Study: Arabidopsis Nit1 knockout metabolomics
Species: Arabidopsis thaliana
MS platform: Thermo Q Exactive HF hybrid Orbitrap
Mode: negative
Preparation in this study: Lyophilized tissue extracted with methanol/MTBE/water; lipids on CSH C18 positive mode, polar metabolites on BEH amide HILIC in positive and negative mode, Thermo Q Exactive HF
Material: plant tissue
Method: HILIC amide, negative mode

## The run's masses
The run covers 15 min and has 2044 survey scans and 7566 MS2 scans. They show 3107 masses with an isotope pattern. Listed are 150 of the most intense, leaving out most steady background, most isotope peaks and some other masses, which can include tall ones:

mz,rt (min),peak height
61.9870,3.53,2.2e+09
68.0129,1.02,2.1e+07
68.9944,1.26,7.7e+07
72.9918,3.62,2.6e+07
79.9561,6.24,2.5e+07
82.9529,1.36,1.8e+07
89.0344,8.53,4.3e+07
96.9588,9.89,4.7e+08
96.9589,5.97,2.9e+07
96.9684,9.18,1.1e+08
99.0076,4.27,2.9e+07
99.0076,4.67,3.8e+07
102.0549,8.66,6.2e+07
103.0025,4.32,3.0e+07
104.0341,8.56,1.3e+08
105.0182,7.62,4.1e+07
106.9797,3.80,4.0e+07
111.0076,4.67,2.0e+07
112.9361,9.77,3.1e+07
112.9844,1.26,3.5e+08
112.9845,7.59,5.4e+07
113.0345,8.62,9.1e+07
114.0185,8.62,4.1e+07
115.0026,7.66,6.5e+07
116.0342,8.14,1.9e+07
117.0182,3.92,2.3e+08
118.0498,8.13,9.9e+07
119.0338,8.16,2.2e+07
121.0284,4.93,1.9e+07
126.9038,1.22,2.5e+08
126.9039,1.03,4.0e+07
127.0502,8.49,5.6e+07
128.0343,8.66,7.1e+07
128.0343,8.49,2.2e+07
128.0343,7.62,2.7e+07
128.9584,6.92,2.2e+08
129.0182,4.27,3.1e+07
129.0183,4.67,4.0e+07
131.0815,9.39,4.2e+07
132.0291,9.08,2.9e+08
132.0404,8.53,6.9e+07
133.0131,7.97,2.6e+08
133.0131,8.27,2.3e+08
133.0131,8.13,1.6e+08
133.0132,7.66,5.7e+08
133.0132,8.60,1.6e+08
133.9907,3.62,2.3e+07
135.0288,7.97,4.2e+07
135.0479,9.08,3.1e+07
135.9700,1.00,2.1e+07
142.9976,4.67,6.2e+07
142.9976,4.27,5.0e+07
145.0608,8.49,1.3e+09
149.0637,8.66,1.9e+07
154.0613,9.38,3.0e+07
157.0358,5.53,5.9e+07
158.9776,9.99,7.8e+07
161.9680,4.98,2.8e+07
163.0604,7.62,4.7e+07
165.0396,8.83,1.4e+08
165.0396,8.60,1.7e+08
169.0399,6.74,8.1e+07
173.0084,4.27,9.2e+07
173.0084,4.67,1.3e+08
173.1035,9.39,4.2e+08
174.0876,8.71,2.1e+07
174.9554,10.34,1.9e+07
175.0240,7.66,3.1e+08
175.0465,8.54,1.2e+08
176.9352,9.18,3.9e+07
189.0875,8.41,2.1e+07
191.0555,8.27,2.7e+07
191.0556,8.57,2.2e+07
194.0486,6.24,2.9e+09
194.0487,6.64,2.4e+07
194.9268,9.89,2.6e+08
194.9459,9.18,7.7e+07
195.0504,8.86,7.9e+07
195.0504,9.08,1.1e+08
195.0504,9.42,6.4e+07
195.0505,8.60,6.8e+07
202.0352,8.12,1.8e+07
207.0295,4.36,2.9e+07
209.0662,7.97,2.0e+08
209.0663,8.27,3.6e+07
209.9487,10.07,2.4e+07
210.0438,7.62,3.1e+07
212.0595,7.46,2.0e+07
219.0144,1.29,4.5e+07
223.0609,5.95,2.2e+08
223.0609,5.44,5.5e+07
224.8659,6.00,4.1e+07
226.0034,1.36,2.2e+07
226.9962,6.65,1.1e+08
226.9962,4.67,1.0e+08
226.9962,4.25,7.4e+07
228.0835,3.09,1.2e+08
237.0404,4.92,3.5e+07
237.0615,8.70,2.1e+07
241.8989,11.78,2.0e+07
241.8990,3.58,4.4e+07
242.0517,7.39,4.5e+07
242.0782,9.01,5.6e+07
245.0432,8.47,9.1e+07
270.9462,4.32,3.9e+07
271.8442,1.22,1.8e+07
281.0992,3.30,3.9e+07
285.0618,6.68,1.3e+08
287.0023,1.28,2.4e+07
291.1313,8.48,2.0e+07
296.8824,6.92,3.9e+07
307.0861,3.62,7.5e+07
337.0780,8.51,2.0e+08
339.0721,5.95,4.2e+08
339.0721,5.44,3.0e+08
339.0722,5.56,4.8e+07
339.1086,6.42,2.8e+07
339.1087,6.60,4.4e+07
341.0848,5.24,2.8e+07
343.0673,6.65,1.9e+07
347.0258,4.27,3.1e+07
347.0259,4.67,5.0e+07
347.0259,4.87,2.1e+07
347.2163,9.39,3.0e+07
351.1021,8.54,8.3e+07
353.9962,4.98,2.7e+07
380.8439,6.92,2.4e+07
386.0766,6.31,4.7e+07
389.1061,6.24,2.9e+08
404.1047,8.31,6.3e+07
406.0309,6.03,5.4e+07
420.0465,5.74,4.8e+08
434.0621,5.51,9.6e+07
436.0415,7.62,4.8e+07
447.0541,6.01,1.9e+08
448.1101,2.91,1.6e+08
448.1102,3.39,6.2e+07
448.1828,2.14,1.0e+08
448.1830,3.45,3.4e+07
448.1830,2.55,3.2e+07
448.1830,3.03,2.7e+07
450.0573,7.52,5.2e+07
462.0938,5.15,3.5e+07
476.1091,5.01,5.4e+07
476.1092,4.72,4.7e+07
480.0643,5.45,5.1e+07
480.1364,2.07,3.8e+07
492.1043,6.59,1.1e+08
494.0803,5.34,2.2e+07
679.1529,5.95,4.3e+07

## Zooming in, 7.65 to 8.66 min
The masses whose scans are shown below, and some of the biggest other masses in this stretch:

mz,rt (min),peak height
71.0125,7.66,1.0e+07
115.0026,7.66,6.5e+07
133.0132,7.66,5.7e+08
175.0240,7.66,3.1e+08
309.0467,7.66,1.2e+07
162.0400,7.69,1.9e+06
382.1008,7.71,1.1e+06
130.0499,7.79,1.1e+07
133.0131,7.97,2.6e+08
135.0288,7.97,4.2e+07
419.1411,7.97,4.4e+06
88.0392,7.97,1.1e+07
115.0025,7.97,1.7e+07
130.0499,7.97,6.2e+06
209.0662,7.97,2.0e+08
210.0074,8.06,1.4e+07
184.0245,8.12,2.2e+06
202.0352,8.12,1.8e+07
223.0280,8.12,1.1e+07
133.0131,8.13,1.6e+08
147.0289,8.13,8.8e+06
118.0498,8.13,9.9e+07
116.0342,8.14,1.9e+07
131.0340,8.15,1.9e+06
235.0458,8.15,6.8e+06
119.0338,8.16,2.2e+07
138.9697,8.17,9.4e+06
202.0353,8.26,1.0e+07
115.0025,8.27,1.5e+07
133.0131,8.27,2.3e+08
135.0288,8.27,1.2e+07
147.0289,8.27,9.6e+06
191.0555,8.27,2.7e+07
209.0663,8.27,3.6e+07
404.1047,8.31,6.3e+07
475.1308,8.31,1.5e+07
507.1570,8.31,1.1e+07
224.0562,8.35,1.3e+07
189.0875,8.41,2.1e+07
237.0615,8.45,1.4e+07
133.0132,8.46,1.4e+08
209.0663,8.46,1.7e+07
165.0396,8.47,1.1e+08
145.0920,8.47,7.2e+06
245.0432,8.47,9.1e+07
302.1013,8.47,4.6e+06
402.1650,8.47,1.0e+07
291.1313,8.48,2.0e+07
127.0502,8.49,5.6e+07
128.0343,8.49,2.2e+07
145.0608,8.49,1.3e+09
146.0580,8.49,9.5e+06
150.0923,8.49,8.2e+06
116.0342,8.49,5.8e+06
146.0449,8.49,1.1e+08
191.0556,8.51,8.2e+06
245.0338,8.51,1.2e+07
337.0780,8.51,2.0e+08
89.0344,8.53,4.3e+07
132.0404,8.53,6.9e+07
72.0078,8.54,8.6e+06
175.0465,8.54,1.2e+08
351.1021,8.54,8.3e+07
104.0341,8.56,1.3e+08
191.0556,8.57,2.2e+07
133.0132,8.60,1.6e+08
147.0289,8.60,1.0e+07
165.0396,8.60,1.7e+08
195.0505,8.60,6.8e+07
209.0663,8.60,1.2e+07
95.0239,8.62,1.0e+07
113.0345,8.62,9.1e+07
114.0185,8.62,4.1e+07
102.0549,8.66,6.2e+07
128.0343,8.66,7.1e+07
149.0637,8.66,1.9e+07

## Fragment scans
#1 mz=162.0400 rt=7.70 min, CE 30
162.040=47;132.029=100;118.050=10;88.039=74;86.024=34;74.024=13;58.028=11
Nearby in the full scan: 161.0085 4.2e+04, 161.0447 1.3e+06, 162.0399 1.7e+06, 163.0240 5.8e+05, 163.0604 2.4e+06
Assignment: C5H8NO5-; most likely C5H9NO5 as [M-H]-. No structure assigned. Confidence 0.99. Likely class: Carboxylic acids and derivatives.
Assigned peaks: 58.028 = C2H4NO-; 74.024 = C2H4NO2- (C3H4O3 lost); 86.024 = C3H4NO2- (C2H4O3 lost); 88.039 = C3H6NO2- (C2H2O3 lost); 118.050 = C4H8NO3- (CO2 lost); 132.029 = C4H6NO4- (CH2O lost); 162.040 = precursor
Candidates for C5H9NO5 [M-H]-, with the chance of each: 20% 2-(2,3-dihydroxypropanoylamino)acetic acid, O=C(O)CNC(=O)C(O)CO (in silico); 80% none of these

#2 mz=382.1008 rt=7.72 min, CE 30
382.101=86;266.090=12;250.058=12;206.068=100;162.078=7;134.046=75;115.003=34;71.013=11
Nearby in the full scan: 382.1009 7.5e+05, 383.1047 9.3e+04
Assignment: [M-H]- of S-N6-succinyladenosine (C14H17N5O8); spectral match. C1(O)C(O)C(CO)OC1n1cnc2c(NC(CC(=O)O)C(=O)O)ncnc21. (Purine nucleosides).
Assigned peaks: 71.013 = C3H3O2-; 115.003 = C4H3O4- from *C(CC(=O)O)C(=O)O; 134.046 = C5H4N5- deprotonated adenine; 162.078 = C7H8N5-; 266.090 = C12H14N2O5-•; 382.101 = precursor

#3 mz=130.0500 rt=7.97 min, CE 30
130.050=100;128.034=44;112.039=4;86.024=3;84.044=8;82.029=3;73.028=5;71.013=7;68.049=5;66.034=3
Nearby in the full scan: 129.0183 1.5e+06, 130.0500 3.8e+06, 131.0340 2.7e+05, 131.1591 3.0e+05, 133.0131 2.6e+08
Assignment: 4-hydroxyproline, C5H9NO3, [M-H]-, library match (level 2). SMILES O=C(O)C1CC(O)CN1. Belongs to Carboxylic acids and derivatives.
Assigned peaks: 66.034 = C4H4N- (CH2O2 + H2O lost); 68.049 = C4H6N- (CH2O3 lost); 71.013 = C3H3O2- (C2H5NO lost); 73.028 = C3H5O2- (C2H3NO lost); 82.029 = C4H4NO- (CH4O2 lost); 84.044 = C4H6NO- (CH2O2 lost); 86.024 = C3H4NO2- (C2H4O lost); 112.039 = C5H6NO2- (H2O lost); 130.050 = precursor

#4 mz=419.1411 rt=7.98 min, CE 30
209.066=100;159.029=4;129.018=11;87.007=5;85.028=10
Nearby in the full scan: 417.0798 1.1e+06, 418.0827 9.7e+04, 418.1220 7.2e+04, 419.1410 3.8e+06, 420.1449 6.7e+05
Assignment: Composition C14H27O14-; not identified further. Another ion of the same compound would help confirm this. Confidence 0.98.
Assigned peaks: 85.028 = C4H5O2-; 87.007 = C3H3O3-; 129.018 = C5H5O4-; 209.066 = C7H13O7-

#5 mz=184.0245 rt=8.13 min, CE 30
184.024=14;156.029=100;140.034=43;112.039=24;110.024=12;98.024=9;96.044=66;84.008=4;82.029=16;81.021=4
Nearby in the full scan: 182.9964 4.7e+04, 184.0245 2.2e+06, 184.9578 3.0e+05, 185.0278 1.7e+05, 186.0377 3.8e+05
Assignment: Composition C7H6NO5-; not identified further. Confidence 0.99.
Assigned peaks: 82.029 = C4H4NO-; 96.044 = C5H6NO- (C2O4 lost); 98.024 = C4H4NO2- (C3H2O3 lost); 110.024 = C5H4NO2- (C2H2O3 lost); 112.039 = C5H6NO2- (C2O3 lost); 140.034 = C6H6NO3- (CO2 lost); 156.029 = C6H6NO4- (CO lost); 184.024 = precursor

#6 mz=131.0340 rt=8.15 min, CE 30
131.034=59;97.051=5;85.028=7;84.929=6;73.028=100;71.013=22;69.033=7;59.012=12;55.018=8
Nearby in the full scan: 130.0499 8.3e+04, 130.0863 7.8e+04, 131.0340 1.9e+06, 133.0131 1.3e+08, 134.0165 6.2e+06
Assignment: Composition C5H7O4-; not identified further. Confidence 0.98.
Assigned peaks: 55.018 = C3H3O- (C2H4O3 lost); 59.012 = C2H3O2- (C3H4O2 lost); 69.033 = C4H5O- (CH2O3 lost); 71.013 = C3H3O2- (C2H4O2 lost); 73.028 = C3H5O2- (C2H2O2 lost); 85.028 = C4H5O2- (CH2O2 lost); 131.034 = precursor

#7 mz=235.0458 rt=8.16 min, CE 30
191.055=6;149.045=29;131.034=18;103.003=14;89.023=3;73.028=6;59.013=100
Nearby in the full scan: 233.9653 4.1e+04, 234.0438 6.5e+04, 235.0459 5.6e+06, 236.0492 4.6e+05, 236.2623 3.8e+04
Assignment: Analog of 4-[(E)-3-(3,4-dihydroxyphenyl)prop-2-enoyl]oxy-2,3-dihydroxy-2-methylbutanoic acid (CC(O)(C(=O)O)C(O)COC(=O)C=Cc1ccc(O)c(O)c1); mass difference -76.0313, -C6H4. So [M-H]- of C8H12O8. Treat the relationship as a lead only.
Assigned peaks: 59.013 = C2H3O2-; 73.028 = C3H5O2-; 89.023 = C3H5O3-; 103.003 = C3H3O4-; 131.034 = C5H7O4-; 149.045 = C5H9O5- (C3H2O3 lost)

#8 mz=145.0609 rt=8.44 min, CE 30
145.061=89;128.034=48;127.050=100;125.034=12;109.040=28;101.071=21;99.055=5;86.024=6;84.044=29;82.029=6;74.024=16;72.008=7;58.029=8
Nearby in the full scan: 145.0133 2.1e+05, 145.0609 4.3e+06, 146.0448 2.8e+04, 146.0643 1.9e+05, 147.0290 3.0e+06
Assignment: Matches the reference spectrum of Glutamine. Formula C5H10N2O3, ion [M-H]-, structure NC(=O)CCC(N)C(=O)O. Alternative with the same formula: Ala-gly (CC(N)C(=O)NCC(=O)O). Compound class: Organic acids and derivatives / Carboxylic acids and derivatives.
Assigned peaks: 58.029 = C2H4NO- (C3H5NO2 lost); 72.008 = C2H2NO2- (C3H7NO lost); 74.024 = C2H4NO2- (C3H5NO lost); 84.044 = C4H6NO- (CH3NO2 lost); 101.071 = C4H9N2O- (CO2 lost); 109.040 = C5H5N2O- (2 H2O lost); 127.050 = C5H7N2O2- (H2O lost); 128.034 = C5H6NO3- (NH3 lost); 145.061 = precursor

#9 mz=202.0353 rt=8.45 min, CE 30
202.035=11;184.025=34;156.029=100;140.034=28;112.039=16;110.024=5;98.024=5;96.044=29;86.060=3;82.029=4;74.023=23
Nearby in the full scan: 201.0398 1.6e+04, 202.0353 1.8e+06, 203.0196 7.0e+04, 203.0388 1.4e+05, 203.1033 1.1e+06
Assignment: Composition C7H8NO6-; not identified further. Confidence 1.00. Likely class: Carboxylic acids and derivatives.
Assigned peaks: 74.023 = C2H4NO2-; 96.044 = C5H6NO-; 98.024 = C4H4NO2-; 110.024 = C5H4NO2- (C2H4O4 lost); 112.039 = C5H6NO2- (C2H2O4 lost); 140.034 = C6H6NO3- (CH2O3 lost); 156.029 = C6H6NO4- (CH2O2 lost); 184.025 = C7H6NO5- (H2O lost); 202.035 = precursor

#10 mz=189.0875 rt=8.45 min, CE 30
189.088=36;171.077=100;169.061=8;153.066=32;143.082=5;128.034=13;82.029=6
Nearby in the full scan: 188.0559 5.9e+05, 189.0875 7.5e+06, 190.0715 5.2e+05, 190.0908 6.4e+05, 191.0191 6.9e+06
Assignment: Composition C7H13N2O4-; not identified further. Confidence 1.00. Likely class: Carboxylic acids and derivatives.
Assigned peaks: 82.029 = C4H4NO-; 128.034 = C5H6NO3- (C2H7NO lost); 143.082 = C6H11N2O2- (CH2O2 lost); 153.066 = C7H9N2O2- (2 H2O lost); 171.077 = C7H11N2O3- (H2O lost); 189.088 = precursor

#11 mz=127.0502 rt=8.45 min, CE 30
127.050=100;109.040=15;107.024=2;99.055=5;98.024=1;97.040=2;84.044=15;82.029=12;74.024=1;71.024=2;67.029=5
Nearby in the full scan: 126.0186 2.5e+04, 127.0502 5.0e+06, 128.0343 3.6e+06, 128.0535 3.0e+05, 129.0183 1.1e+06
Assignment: Elutes with scan 8, and the two masses fit one molecule, C5H10N2O3, as [M-H]- there and [M-H-H2O]- here. That would make the ion C5H7N2O2-.
Assigned peaks: 67.029 = C3H3N2- (C2H4O2 lost); 71.024 = C2H3N2O- (C3H4O lost); 82.029 = C4H4NO- (CH3NO lost); 84.044 = C4H6NO- (HNCO lost); 97.040 = C4H5N2O- (CH2O lost); 98.024 = C4H4NO2- (CH3N lost); 99.055 = C4H7N2O- (CO lost); 109.040 = C5H5N2O- (H2O lost); 127.050 = precursor

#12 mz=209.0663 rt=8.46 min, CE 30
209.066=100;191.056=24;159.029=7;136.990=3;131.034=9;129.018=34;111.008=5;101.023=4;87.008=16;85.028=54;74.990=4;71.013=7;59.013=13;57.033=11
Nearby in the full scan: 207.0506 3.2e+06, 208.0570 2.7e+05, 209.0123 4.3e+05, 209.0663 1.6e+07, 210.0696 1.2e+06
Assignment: C7H13O7-; most likely C7H14O7 as [M-H]-. No structure assigned. Confidence 0.97.
Assigned peaks: 57.033 = C3H5O-; 59.013 = C2H3O2-; 71.013 = C3H3O2-; 85.028 = C4H5O2-; 87.008 = C3H3O3-; 101.023 = C4H5O3-; 111.008 = C5H3O3-; 129.018 = C5H5O4-; 131.034 = C5H7O4- (C2H6O3 lost); 159.029 = C6H7O5-; 191.056 = C7H11O6- (H2O lost); 209.066 = precursor
Candidates for C7H14O7 [M-H]-, with the chance of each: 12% 2,4,5,6-tetrahydroxy-3-methoxyhexanoic acid, COC(C(O)C(=O)O)C(O)C(O)CO (in silico); 3% COC(CO)C(O)C(O)C(O)C(=O)O (in silico); 85% none of these

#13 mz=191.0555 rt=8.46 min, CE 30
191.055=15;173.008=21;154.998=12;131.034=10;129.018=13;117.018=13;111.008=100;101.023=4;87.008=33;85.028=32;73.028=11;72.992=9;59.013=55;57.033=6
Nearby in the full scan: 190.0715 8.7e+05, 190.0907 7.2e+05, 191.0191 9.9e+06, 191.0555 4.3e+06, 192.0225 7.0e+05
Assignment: Composition C7H11O6-; not identified further. Confidence 0.95.
Assigned peaks: 57.033 = C3H5O-; 59.013 = C2H3O2-; 72.992 = C2HO3-; 73.028 = C3H5O2-; 85.028 = C4H5O2-; 87.008 = C3H3O3-; 101.023 = C4H5O3- (C3H6O3 lost); 111.008 = C5H3O3-; 117.018 = C4H5O4- (C3H6O2 lost); 129.018 = C5H5O4- (C2H6O2 lost); 131.034 = C5H7O4- (C2H4O2 lost); 191.055 = precursor

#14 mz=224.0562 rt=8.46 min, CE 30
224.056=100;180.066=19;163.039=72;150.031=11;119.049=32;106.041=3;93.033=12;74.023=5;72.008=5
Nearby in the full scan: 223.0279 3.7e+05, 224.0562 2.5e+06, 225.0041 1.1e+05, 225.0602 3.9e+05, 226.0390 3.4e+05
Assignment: Composition C10H10NO5-; not identified further. Confidence 1.00. Likely class: Carboxylic acids and derivatives.
Assigned peaks: 72.008 = C2H2NO2-; 74.023 = C2H4NO2-; 93.033 = C6H5O-; 119.049 = C8H7O-; 150.031 = C8H6O3-•; 163.039 = C9H7O3- (CH3NO2 lost); 180.066 = C9H10NO3- (CO2 lost); 224.056 = precursor

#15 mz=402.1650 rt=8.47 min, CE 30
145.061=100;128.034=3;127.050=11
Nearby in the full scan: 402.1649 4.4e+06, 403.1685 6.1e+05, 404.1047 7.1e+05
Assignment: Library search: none. Candidate ion formulas, none certain: C20H24N3O6- 0.10.

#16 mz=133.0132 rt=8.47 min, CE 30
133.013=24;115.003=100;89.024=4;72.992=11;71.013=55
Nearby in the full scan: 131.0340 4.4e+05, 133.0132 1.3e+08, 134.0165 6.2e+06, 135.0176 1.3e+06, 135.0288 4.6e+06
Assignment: Composition C4H5O5-; not identified further. Confidence 0.92.
Assigned peaks: 71.013 = C3H3O2- (CH2O3 lost); 72.992 = C2HO3- (C2H4O2 lost); 115.003 = C4H3O4- (H2O lost); 133.013 = precursor

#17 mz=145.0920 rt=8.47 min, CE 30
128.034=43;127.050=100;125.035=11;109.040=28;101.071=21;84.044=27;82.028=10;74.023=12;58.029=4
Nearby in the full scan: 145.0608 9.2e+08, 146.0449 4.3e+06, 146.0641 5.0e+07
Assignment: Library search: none. No confident formula. The spectrum may be mixed.

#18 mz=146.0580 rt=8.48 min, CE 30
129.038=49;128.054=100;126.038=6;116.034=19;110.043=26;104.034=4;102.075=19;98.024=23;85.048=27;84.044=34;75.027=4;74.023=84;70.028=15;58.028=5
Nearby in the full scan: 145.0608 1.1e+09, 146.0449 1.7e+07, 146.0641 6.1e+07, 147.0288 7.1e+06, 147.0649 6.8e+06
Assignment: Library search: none. No confident formula. Small ions: 84.044 C4H6NO-, 70.028 C3H4NO-, 58.028 C2H4NO-. The spectrum may be mixed.

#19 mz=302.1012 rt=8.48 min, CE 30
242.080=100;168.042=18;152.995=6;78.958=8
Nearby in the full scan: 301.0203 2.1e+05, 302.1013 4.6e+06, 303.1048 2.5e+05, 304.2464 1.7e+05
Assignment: Composition C9H21NO8P-; not identified further.

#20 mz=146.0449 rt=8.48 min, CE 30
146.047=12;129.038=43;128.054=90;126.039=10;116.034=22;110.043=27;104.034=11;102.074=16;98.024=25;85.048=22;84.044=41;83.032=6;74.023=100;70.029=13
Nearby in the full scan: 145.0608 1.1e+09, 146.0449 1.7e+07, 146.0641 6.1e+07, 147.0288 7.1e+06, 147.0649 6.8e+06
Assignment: Composition C5H8NO4-; not identified further. Confidence 0.91. Likely class: Carboxylic acids and derivatives.
Assigned peaks: 70.029 = C3H4NO- (C2H4O3 lost); 74.023 = C2H4NO2- (C3H4O2 lost); 84.044 = C4H6NO- (CH2O3 lost); 98.024 = C4H4NO2- (CH4O2 lost); 104.034 = C3H6NO3- (C2H2O lost); 116.034 = C4H6NO3- (CH2O lost)

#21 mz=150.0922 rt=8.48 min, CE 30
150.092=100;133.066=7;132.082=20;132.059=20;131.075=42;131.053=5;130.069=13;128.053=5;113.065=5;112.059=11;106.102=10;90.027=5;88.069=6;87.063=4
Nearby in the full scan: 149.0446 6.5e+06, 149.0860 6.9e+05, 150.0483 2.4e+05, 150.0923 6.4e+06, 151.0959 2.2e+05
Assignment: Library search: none. No confident formula. Mass differences fit CO2 to 106.102.

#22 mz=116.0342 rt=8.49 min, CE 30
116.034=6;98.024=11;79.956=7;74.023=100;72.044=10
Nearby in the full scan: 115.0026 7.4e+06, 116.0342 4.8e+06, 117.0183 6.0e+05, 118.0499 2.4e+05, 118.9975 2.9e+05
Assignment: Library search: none. No confident formula. Mass differences fit H2O to 98.024, C2H2O to 74.023, CO2 to 72.044. Small ions: 98.024 C4H4NO2-, 74.023 C2H4NO2-, 72.044 C3H6NO-. Often a marker: 74.023 (glycinate); isomers are possible.

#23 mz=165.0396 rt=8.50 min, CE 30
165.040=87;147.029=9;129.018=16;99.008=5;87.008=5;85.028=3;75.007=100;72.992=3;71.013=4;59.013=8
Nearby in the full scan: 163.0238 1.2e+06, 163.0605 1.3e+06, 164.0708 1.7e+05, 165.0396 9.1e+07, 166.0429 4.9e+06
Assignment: Composition C5H9O6-; not identified further. Confidence 1.00. Likely class: Organooxygen compounds.
Assigned peaks: 59.013 = C2H3O2-; 71.013 = C3H3O2- (C2H6O4 lost); 75.007 = C2H3O3- (C3H6O3 lost); 87.008 = C3H3O3- (C2H6O3 lost); 99.008 = C4H3O3-; 129.018 = C5H5O4- (2 H2O lost); 147.029 = C5H7O5- (H2O lost); 165.040 = precursor

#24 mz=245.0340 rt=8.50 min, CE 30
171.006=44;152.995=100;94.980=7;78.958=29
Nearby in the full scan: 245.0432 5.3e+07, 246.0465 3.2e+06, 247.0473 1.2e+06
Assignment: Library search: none. Candidate ion formulas, none certain: C6H15O6P2- 0.75. Top candidate: [M-H]- of C6H16O6P2. The spectrum may be mixed.

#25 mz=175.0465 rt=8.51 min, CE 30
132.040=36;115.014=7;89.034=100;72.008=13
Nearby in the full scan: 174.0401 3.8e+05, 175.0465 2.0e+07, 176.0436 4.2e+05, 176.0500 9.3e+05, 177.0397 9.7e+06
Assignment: [M-H]- of C4H8N4O4: Allantoic acid, NC(=O)NC(NC(N)=O)C(=O)O. Confidence 0.91. Likely class: Carboxylic acids and derivatives.
Assigned peaks: 72.008 = C2H2NO2-; 89.034 = C2H5N2O2- (C2H2N2O2 lost); 115.014 = C3H3N2O3- (CH4N2O lost); 132.040 = C3H6N3O3- (HNCO lost)
Candidates for C4H8N4O4 [M-H]-, with the chance of each: 91% Allantoic acid, NC(=O)NC(NC(N)=O)C(=O)O; 9% none of these

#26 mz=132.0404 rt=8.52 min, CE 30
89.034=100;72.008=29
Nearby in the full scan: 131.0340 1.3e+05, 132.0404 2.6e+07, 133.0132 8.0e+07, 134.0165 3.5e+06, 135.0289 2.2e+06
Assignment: Appears at about the same time as scan 25, which has this ion among its fragments, so it may be a piece broken off in the ion source. Without that clue: C3H6N3O3-; most likely C3H7N3O3 as [M-H]-. No structure assigned. A better scan would help confirm this. Confidence 0.78.
Assigned peaks: 72.008 = C2H2NO2- (CH4N2O lost); 89.034 = C2H5N2O2- (HNCO lost)
Candidates for C3H7N3O3 [M-H]-, with the chance of each: 12% 2-ureidoglycine, NC(=O)NC(N)C(=O)O; 6% 2-(carbamoylamino)-2-hydroxyacetamide, NC(=O)NC(O)C(N)=O; 4% 2-(2-carbamoylhydrazinyl)acetic acid, NC(=O)NNCC(=O)O; 3% N-(Carboxyaminomethyl)urea, NC(=O)NCNC(=O)O; 75% none of these

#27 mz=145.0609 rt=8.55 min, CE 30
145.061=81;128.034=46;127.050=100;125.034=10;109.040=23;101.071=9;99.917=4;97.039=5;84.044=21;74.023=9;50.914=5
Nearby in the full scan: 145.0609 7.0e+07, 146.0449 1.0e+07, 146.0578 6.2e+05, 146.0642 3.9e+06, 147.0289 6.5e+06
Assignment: [M-H]- of Glutamine (C5H10N2O3); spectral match. O=C(O)C(N)CCC(N)=O Ambiguous: Ala-gly (CC(N)C(=O)NCC(=O)O) fits too. Class: Carboxylic acids and derivatives.
Assigned peaks: 74.023 = C2H4NO2- (C3H5NO lost); 84.044 = C4H6NO- (CH3NO2 lost); 101.071 = C4H9N2O- (CO2 lost); 109.040 = C5H5N2O- (2 H2O lost); 127.050 = C5H7N2O2- (H2O lost); 128.034 = C5H6NO3- (NH3 lost); 145.061 = precursor

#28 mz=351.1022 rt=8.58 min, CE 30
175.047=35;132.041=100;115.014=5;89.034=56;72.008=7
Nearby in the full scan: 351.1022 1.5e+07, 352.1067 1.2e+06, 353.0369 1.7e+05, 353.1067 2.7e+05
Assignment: Composition C8H15N8O8-; not identified further. Confidence 0.99. Likely class: Carboxylic acids and derivatives.
Assigned peaks: 72.008 = C2H2NO2-; 89.034 = C2H5N2O2-; 115.014 = C3H3N2O3-; 132.041 = C3H6N3O3-

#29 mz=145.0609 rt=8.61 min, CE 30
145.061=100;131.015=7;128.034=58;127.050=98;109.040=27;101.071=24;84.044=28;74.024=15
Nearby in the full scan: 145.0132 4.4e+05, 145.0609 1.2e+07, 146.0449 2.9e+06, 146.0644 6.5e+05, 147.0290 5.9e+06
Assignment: Neutral formula C5H10N2O3 ([M-H]-); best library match Glutamine, SMILES NC(=O)CCC(N)C(=O)O. (Organic acids and derivatives > Carboxylic acids and derivatives).
Assigned peaks: 74.024 = C2H4NO2- glycinate; 84.044 = C4H6NO- (CH3NO2 lost); 101.071 = C4H9N2O- (CO2 lost); 109.040 = C5H5N2O- (2 H2O lost); 127.050 = C5H7N2O2- (H2O lost); 128.034 = C5H6NO3- (NH3 lost); 145.061 = precursor

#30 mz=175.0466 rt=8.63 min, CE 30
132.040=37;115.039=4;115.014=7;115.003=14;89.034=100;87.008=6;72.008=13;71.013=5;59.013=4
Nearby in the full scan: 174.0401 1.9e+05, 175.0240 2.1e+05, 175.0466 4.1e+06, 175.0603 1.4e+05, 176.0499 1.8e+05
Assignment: Appears at about the same time as scan 28, which has this ion among its fragments, so it may be a piece formed before the scan. Going by this scan only: [M-H]- of C4H8N4O4: Allantoic acid, NC(=O)NC(NC(N)=O)C(=O)O. Confidence 0.90. Likely class: Carboxylic acids and derivatives.
Assigned peaks: 72.008 = C2H2NO2-; 89.034 = C2H5N2O2- (C2H2N2O2 lost); 115.014 = C3H3N2O3- (CH4N2O lost); 132.040 = C3H6N3O3- (HNCO lost)
Candidates for C4H8N4O4 [M-H]-, with the chance of each: 90% Allantoic acid, NC(=O)NC(NC(N)=O)C(=O)O; 10% none of these

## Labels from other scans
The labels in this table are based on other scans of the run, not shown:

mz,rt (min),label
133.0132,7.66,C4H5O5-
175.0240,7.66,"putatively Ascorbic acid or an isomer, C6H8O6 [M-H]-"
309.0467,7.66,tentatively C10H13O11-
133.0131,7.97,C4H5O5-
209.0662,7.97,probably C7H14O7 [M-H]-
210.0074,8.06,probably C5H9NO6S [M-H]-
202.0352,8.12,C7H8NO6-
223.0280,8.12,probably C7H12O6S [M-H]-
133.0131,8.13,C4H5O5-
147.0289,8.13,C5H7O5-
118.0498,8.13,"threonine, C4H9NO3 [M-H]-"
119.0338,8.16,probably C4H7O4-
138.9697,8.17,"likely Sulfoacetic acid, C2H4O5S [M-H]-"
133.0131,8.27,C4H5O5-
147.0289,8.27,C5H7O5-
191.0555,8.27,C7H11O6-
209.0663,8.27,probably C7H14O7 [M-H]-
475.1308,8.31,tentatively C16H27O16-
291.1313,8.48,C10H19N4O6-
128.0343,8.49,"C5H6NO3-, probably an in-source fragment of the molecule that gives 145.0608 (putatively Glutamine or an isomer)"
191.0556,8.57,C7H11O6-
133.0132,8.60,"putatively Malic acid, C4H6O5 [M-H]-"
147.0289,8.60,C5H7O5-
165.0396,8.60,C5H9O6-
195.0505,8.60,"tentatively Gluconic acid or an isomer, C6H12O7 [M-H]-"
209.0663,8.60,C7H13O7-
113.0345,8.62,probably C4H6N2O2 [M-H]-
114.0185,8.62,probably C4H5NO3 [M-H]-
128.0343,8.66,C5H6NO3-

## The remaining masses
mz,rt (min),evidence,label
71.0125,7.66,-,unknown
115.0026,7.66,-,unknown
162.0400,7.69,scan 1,probably C5H9NO5 [M-H]-
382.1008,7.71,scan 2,"putatively S-N6-succinyladenosine, C14H17N5O8 [M-H]-"
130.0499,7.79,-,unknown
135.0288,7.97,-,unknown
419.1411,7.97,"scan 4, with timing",probably [2M-H]- of the molecule that gives 209.0662 (C7H14O7)
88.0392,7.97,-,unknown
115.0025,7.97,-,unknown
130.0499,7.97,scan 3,"putatively 4-hydroxyproline, C5H9NO3 [M-H]-"
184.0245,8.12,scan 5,C7H6NO5-
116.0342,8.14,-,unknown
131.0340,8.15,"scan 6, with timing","C5H7O4-, probably an in-source fragment of the molecule that gives 235.0458 (C8H12O8)"
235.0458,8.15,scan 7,probably C8H12O8 [M-H]-
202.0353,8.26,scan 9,C7H8NO6-
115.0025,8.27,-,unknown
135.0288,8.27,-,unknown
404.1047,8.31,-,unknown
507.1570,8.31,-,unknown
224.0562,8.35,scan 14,C10H10NO5-
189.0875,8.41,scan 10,C7H13N2O4-
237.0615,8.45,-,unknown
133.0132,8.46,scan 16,C4H5O5-
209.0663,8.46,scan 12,probably C7H14O7 [M-H]-
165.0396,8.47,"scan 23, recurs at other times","C5H9O6- (perhaps background, or a peak's tail)"
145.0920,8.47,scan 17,unknown
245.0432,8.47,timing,probably [M+Cl]- of the molecule that gives 209.0663 (C7H14O7)
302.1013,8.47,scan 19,probably C9H21NO8P-
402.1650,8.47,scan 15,unknown
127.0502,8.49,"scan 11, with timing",probably [M-H-H2O]- of the molecule that gives 145.0608 (putatively Glutamine or an isomer)
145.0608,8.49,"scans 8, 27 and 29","putatively Glutamine or an isomer, C5H10N2O3 [M-H]-"
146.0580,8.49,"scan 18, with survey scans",probably an isotope peak of 145.0608
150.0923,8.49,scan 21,unknown
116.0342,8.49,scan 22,unknown
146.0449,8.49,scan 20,C5H8NO4-
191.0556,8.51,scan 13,C7H11O6-
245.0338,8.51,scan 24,unknown
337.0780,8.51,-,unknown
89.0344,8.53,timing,probably an in-source fragment of the molecule that gives 175.0465 (Allantoic acid)
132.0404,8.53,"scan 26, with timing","C3H6N3O3-, probably an in-source fragment of the molecule that gives 175.0465 (Allantoic acid)"
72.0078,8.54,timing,probably an in-source fragment of the molecule that gives 175.0465 (Allantoic acid)
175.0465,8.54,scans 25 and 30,"Allantoic acid, C4H8N4O4 [M-H]-"
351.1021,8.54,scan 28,C8H15N8O8-
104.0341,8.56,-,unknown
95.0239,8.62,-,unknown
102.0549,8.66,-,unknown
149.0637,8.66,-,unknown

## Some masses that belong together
- At 7.97 min, 2 masses probably come from one molecule, C7H14O7: 209.0662 [M-H]- and 419.1411 [2M-H]-.
- At 8.15 min, 2 masses probably come from one molecule, C8H12O8: 235.0458 [M-H]- and 131.0340 fragment.
- At 8.46 min, 2 masses probably come from one molecule, C7H14O7: 209.0663 [M-H]- and 245.0432 [M+Cl]-.
- At 8.49 min, 3 masses probably come from one molecule, putatively Glutamine or an isomer (C5H10N2O3): 145.0608 [M-H]-, 127.0502 [M-H-H2O]- and 128.0343 fragment.
- At 8.54 min, 4 masses probably come from one molecule, Allantoic acid (C4H8N4O4): 175.0465 [M-H]-, 72.0078 fragment, 89.0344 fragment and 132.0404 fragment.